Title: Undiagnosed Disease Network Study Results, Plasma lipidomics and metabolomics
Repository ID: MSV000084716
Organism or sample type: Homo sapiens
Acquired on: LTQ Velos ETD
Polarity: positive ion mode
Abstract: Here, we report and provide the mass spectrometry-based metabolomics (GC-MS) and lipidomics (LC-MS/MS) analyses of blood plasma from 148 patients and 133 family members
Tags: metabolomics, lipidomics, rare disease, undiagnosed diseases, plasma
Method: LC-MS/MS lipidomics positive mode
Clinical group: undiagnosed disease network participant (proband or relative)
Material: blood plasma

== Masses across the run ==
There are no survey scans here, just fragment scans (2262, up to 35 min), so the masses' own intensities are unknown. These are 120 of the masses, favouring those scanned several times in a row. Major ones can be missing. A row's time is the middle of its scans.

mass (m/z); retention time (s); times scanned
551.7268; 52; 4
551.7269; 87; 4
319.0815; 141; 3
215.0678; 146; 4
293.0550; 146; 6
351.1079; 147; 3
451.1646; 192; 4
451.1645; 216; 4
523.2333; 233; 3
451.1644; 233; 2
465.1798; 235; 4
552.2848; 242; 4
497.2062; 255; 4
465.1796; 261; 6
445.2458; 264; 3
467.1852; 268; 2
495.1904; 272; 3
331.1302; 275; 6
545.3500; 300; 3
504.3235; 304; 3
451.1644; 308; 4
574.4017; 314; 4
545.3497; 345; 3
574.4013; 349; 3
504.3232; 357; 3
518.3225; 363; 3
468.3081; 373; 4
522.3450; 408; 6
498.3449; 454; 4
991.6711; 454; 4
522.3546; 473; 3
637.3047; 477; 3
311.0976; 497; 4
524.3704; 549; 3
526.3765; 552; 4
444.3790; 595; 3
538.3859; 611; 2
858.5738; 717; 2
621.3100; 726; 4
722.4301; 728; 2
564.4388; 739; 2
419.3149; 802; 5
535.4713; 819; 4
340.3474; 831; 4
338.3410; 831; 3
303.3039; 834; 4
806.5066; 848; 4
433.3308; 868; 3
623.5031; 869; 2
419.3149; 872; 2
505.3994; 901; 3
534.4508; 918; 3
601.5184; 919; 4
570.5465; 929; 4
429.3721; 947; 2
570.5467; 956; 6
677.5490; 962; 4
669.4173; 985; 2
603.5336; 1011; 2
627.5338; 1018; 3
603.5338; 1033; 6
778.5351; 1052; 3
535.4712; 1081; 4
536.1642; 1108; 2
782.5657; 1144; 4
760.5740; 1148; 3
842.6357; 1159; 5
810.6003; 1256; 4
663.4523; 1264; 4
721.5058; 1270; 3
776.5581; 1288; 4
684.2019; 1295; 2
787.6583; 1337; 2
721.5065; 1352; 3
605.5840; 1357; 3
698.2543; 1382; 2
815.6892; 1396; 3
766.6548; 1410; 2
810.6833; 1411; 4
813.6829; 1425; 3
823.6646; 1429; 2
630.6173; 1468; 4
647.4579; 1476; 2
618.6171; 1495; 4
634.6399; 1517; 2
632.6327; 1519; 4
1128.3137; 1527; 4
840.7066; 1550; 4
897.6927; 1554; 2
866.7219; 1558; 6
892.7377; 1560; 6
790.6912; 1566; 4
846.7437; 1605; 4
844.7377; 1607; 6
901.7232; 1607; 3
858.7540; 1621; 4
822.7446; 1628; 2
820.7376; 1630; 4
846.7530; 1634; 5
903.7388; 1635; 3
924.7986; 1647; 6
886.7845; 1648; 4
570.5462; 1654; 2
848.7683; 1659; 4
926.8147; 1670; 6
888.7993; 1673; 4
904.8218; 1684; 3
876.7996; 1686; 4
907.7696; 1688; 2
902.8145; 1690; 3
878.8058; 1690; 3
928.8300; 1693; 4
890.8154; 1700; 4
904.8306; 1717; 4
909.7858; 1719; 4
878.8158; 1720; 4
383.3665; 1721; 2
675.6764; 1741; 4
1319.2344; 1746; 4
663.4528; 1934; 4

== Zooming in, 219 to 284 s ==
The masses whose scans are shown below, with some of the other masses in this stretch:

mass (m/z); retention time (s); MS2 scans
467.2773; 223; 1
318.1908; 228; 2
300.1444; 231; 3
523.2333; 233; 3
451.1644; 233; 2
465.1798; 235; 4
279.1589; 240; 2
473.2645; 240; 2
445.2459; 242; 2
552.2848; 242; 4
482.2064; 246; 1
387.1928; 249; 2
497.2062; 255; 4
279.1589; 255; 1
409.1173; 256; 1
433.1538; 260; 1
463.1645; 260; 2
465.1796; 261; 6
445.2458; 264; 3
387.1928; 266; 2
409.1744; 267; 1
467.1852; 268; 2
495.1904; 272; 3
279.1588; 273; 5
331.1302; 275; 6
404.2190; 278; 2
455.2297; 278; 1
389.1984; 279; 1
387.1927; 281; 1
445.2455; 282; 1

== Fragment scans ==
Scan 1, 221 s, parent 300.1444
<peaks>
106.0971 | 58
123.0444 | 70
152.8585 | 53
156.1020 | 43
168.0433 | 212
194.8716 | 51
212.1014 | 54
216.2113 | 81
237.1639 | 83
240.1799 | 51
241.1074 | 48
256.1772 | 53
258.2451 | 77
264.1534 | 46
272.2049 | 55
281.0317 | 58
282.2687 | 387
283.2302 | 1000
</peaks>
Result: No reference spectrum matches. No formula scored well. Fragments with one fitting formula: 123.0444 C7H7O2+, 106.0971 C3H12N3O+.

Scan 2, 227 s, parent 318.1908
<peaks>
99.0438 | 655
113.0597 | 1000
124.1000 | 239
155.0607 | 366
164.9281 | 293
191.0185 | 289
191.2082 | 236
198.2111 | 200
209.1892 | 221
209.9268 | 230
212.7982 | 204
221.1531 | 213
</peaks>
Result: Assigned ions: 221.1531 C14H21O2+, 209.1892 C14H25O+, 113.0597 C6H9O2+, 99.0438 C5H7O2+. Ion formula probably C15H28NO6+.

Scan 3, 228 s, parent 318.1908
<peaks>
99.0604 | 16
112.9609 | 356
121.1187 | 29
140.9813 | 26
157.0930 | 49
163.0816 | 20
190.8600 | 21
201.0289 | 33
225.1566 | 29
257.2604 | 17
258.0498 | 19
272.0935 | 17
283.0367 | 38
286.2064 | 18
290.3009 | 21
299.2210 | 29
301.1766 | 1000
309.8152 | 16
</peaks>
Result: Ion formula probably C15H28NO6+. A better scan would help confirm this. Some main peaks are unassigned, so the spectrum may be mixed.

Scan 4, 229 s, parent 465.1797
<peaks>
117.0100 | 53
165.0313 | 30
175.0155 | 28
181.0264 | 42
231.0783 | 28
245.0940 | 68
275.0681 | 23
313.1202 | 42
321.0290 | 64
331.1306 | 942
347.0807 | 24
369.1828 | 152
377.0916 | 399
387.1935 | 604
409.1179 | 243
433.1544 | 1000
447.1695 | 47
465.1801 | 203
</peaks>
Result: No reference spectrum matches. Tentative formulas, best first: C20H35O8P2+, score 0.80. Top candidate: [M+H]+ of C20H34O8P2. If C20H35O8P2+: assigned product ions: 433.1544 C19H31O7P2+, 409.1179 C16H27O8P2+, 377.0916 C15H23O7P2+, 369.1828 C19H30O5P+. Precursor loses CH4O to 433.1544, C4H8 to 409.1179.

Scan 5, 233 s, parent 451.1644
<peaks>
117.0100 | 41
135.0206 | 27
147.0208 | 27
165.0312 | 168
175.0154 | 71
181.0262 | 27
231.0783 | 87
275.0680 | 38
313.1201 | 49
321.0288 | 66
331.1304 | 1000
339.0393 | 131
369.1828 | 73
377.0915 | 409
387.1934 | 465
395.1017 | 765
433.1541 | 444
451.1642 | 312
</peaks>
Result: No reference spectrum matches. Tentative formulas, best first: C19H33O8P2+, score 0.54. Top candidate: [M+H]+ of C19H32O8P2. Precursor loses H2O to 433.1541, C4H8 to 395.1017.

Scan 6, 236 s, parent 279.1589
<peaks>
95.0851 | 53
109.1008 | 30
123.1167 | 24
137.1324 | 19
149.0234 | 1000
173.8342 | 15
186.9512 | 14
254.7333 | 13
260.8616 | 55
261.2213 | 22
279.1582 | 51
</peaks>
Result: [M+H]+ of C16H22O4; a weak lead is Dibutyl phthalate, CCCCOC(=O)c1ccccc1C(=O)OCCCC or something close to it. Class: Benzene and substituted derivatives.

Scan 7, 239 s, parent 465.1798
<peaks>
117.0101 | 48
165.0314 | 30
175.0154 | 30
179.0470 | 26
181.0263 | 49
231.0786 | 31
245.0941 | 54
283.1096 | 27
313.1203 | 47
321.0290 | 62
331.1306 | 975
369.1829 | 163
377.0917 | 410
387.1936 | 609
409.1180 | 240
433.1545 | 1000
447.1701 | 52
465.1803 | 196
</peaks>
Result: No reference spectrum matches. Tentative formulas, best first: C20H35O8P2+, score 0.76. Top candidate: [M+H]+ of C20H34O8P2. Precursor loses CH4O to 433.1545, C4H8 to 409.1180.

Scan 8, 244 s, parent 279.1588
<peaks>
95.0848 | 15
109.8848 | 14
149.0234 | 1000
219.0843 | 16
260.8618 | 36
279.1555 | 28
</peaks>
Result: C16H23O4+; most likely C16H22O4 as [M+H]+. No structure assigned. Class: Benzene and substituted derivatives.
Possible structures for C16H22O4 [M+H]+ (probability):
  Dibutyl phthalate, CCCCOC(=O)c1ccccc1C(=O)OCCCC 0.32
  Diisobutyl phthalate, CC(C)COC(=O)c1ccccc1C(=O)OCC(C)C 0.08
  Octyl hydrogen phthalate, CCCCCCCCOC(=O)c1ccccc1C(=O)O 0.06
  other 0.54

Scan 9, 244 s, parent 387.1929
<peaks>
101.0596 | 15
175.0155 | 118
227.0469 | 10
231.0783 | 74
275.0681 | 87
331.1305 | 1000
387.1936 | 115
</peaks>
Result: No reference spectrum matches. Tentative formulas, best first: C19H32O6P+, score 0.45. Precursor loses C4H8 to 331.1305.

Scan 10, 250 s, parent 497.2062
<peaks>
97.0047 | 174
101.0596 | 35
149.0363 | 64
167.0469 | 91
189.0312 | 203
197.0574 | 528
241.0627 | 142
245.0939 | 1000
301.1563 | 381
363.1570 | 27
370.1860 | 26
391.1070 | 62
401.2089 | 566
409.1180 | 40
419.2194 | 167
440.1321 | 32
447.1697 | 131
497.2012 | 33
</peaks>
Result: Peaks explained: 401.2089 C20H34O6P+, 301.1563 C15H26O4P+, 245.0939 C11H18O4P+, 197.0574 C6H14O5P+. Ion formula probably C21H39O9P2+.

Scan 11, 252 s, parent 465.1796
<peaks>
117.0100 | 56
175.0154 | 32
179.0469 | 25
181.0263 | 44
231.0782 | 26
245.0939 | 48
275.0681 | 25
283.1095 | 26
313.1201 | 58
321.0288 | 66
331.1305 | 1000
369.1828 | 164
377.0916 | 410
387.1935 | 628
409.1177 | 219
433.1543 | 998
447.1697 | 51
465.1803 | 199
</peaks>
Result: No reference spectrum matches. Tentative formulas, best first: C20H35O8P2+, score 0.81. Top candidate: [M+H]+ of C20H34O8P2. Precursor loses CH4O to 433.1543, C4H8 to 409.1177.

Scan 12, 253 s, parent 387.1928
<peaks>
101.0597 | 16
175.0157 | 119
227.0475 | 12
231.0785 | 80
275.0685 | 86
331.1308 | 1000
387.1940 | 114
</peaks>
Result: Ion formula probably C21H32KO4+. This ion alone may not settle the call.

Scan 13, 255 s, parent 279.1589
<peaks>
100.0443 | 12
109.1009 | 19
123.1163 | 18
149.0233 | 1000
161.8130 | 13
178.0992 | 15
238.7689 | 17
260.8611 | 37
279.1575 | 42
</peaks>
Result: [M+H]+ of C16H22O4; a weak lead is Dibutyl phthalate, CCCCOC(=O)c1ccccc1C(=O)OCCCC or something close to it. Class: Benzene and substituted derivatives.

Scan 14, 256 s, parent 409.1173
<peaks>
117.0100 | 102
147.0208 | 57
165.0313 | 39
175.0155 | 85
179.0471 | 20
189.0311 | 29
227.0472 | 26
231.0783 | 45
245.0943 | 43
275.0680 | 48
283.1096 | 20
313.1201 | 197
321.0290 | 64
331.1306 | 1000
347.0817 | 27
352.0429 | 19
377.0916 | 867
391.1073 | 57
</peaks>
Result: Likely metal adduct ion.

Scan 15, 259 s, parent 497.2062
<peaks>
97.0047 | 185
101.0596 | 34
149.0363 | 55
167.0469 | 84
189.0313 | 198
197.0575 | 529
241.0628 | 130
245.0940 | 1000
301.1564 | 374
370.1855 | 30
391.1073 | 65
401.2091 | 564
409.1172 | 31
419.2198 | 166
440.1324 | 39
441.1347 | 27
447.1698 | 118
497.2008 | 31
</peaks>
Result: Fragment formulas: 401.2091 C20H34O6P+, 245.0940 C11H18O4P+, 197.0575 C6H14O5P+. Ion formula probably C21H39O9P2+.

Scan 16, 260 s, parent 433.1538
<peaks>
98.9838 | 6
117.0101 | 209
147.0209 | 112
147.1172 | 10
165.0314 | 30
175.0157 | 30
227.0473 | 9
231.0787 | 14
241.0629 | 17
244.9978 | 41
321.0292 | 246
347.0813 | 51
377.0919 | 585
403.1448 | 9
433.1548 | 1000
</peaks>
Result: Fragment formulas: 377.0919 C15H23O7P2+, 321.0292 C11H15O7P2+, 147.0209 C5H8O3P+. Ion formula probably C19H31O7P2+.
Possible structures for C19H30O7P2 [M+H]+ (probability):
  CC(C)(C)c1ccc(OP2(=O)OCC3(COP(=O)(O)C3)CO2)c(C(C)(C)C)c1 (in silico) 0.16
  other 0.84

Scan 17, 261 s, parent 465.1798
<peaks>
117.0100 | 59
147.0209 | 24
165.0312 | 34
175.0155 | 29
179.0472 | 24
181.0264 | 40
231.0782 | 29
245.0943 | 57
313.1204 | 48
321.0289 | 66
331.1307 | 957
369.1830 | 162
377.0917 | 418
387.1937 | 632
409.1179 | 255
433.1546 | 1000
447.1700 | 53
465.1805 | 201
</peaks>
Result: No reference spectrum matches. Tentative formulas, best first: C20H35O8P2+, score 0.74. Top candidate: [M+H]+ of C20H34O8P2. Precursor loses CH4O to 433.1546, C4H8 to 409.1179.

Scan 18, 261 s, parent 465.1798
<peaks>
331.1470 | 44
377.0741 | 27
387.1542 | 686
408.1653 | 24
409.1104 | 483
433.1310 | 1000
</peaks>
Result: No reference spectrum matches. Tentative formulas, best first: C21H29N4O6S+, score 0.16.

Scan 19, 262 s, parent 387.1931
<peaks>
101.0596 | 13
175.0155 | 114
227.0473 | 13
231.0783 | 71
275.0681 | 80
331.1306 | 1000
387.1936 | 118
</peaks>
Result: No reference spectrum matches. Tentative formulas, best first: C19H32O6P+, score 0.20. Precursor loses C4H8 to 331.1306.

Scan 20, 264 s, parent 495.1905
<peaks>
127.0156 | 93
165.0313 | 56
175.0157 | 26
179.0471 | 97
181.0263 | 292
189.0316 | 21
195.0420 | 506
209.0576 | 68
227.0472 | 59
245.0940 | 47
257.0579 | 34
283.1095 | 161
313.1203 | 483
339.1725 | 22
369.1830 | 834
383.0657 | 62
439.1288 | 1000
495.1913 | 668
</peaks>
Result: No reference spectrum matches. Tentative formulas, best first: C21H37O9P2+, score 0.82. Top candidate: [M+H]+ of C21H36O9P2. If C21H37O9P2+: peaks explained: 439.1288 C17H29O9P2+, 369.1830 C19H30O5P+, 313.1203 C15H22O5P+, 283.1095 C14H20O4P+, 195.0420 C6H12O5P+, 181.0263 C5H10O5P+. Precursor loses C4H8 to 439.1288.

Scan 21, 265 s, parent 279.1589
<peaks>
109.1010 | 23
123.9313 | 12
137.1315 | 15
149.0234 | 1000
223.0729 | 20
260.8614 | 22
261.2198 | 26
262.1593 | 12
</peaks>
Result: [M+H]+ of C16H22O4; a weak lead is Dibutyl phthalate, CCCCOC(=O)c1ccccc1C(=O)OCCCC or something close to it. Class: Benzene and substituted derivatives.

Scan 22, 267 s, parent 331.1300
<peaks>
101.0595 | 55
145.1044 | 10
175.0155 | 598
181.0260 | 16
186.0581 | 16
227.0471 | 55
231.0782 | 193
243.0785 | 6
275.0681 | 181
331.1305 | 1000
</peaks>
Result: Ion formula probably C15H24O6P+.
Possible structures for C15H23O6P [M+H]+ (probability):
  CCCCOP(=O)(OCC1(CO)COC1)Oc1ccccc1 (in silico) 0.15
  other 0.85

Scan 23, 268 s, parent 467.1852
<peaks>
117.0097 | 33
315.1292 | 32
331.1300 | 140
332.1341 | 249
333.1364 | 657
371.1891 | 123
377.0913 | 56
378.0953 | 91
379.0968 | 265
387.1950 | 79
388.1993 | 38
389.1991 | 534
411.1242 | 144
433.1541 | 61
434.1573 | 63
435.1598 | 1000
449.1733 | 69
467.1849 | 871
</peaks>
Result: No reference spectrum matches. No formula scored well. Precursor loses CH4O to 435.1598, C4H8 to 411.1242.

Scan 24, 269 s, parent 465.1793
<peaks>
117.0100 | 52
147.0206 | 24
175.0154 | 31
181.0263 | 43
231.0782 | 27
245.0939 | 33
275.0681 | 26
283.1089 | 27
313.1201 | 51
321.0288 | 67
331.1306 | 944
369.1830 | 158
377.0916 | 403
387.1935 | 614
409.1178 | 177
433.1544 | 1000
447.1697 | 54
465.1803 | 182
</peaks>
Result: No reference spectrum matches. Tentative formulas, best first: C20H35O8P2+, score 0.82. Top candidate: [M+H]+ of C20H34O8P2. Precursor loses CH4O to 433.1544, C4H8 to 409.1178.

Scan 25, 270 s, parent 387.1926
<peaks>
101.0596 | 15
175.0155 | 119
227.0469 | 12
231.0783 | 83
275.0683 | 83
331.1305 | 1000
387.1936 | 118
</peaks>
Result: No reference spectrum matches. Tentative formulas, best first: C19H32O6P+, score 0.60; C24H28NaO3+, score 0.10. If C19H32O6P+: peaks explained: 331.1305 C15H24O6P+, 275.0683 C11H16O6P+, 175.0155 C6H8O4P+. Precursor loses C4H8 to 331.1305.

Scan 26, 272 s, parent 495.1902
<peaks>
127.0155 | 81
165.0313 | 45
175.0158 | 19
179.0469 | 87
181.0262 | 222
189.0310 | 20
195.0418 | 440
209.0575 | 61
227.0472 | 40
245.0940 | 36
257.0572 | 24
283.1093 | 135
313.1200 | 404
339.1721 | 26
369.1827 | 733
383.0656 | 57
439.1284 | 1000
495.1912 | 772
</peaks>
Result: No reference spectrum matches. Tentative formulas, best first: C21H37O9P2+, score 0.84. Top candidate: [M+H]+ of C21H36O9P2. Precursor loses C4H8 to 439.1284.

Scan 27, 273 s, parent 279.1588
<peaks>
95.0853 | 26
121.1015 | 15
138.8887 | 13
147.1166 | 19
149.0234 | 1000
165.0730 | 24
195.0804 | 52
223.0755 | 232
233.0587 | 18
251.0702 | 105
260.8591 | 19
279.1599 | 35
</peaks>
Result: C16H23O4+; most likely C16H22O4 as [M+H]+. No structure assigned.

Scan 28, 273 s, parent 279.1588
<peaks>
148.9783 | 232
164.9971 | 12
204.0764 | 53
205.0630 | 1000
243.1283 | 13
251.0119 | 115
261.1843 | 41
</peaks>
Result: Composition C16H23O4+; not identified further. A better scan would help confirm this. Some main peaks are unassigned, so the spectrum may be mixed.

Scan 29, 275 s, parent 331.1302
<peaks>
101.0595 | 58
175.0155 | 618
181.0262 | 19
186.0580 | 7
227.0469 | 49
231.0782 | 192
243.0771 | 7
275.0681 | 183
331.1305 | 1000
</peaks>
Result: Ion formula probably C15H24O6P+.
Possible structures for C15H23O6P [M+H]+ (probability):
  CCCCOP(=O)(OCC1(CO)COC1)Oc1ccccc1 (in silico) 0.15
  other 0.85

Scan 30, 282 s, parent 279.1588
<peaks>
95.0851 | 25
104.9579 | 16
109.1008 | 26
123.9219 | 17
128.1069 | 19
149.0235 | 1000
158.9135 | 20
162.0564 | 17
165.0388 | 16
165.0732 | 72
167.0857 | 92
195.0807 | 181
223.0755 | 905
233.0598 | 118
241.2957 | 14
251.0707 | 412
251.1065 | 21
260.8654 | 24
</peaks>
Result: C16H23O4+; most likely C16H22O4 as [M+H]+. No structure assigned.

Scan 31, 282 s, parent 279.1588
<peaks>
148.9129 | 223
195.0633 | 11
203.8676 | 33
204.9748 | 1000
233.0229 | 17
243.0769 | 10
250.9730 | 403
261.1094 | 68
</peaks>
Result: Ion formula probably C16H23O4+. Some main peaks are unassigned, so the spectrum may be mixed.

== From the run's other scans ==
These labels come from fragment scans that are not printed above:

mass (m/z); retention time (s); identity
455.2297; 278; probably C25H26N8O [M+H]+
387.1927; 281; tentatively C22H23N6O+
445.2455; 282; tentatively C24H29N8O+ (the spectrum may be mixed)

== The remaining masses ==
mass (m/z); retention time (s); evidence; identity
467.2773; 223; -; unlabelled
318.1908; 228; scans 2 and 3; tentatively C15H28NO6+
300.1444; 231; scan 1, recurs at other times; unlabelled (perhaps background, or a peak's tail)
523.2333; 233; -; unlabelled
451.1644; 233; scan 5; unlabelled
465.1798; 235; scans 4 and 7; unlabelled
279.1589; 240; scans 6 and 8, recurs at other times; tentatively Dibutyl phthalate or an isomer, C16H22O4 [M+H]+, usually a lab contaminant (perhaps background, or a peak's tail)
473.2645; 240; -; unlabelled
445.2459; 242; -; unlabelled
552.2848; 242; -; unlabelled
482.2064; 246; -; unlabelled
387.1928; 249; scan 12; tentatively C21H32KO4+
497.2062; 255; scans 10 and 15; tentatively C21H39O9P2+
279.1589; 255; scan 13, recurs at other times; tentatively Dibutyl phthalate or an isomer, C16H22O4 [M+H]+, usually a lab contaminant (perhaps background, or a peak's tail)
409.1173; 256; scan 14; probably a metal adduct ion
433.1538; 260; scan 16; tentatively C19H31O7P2+
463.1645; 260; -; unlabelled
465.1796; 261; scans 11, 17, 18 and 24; unlabelled
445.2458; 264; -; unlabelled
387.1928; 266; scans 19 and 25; unlabelled
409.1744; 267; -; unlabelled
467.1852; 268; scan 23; unlabelled
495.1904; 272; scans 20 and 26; unlabelled
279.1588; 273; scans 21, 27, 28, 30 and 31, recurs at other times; tentatively Dibutyl phthalate or an isomer, C16H22O4 [M+H]+, usually a lab contaminant (perhaps background, or a peak's tail)
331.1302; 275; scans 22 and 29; tentatively C15H24O6P+
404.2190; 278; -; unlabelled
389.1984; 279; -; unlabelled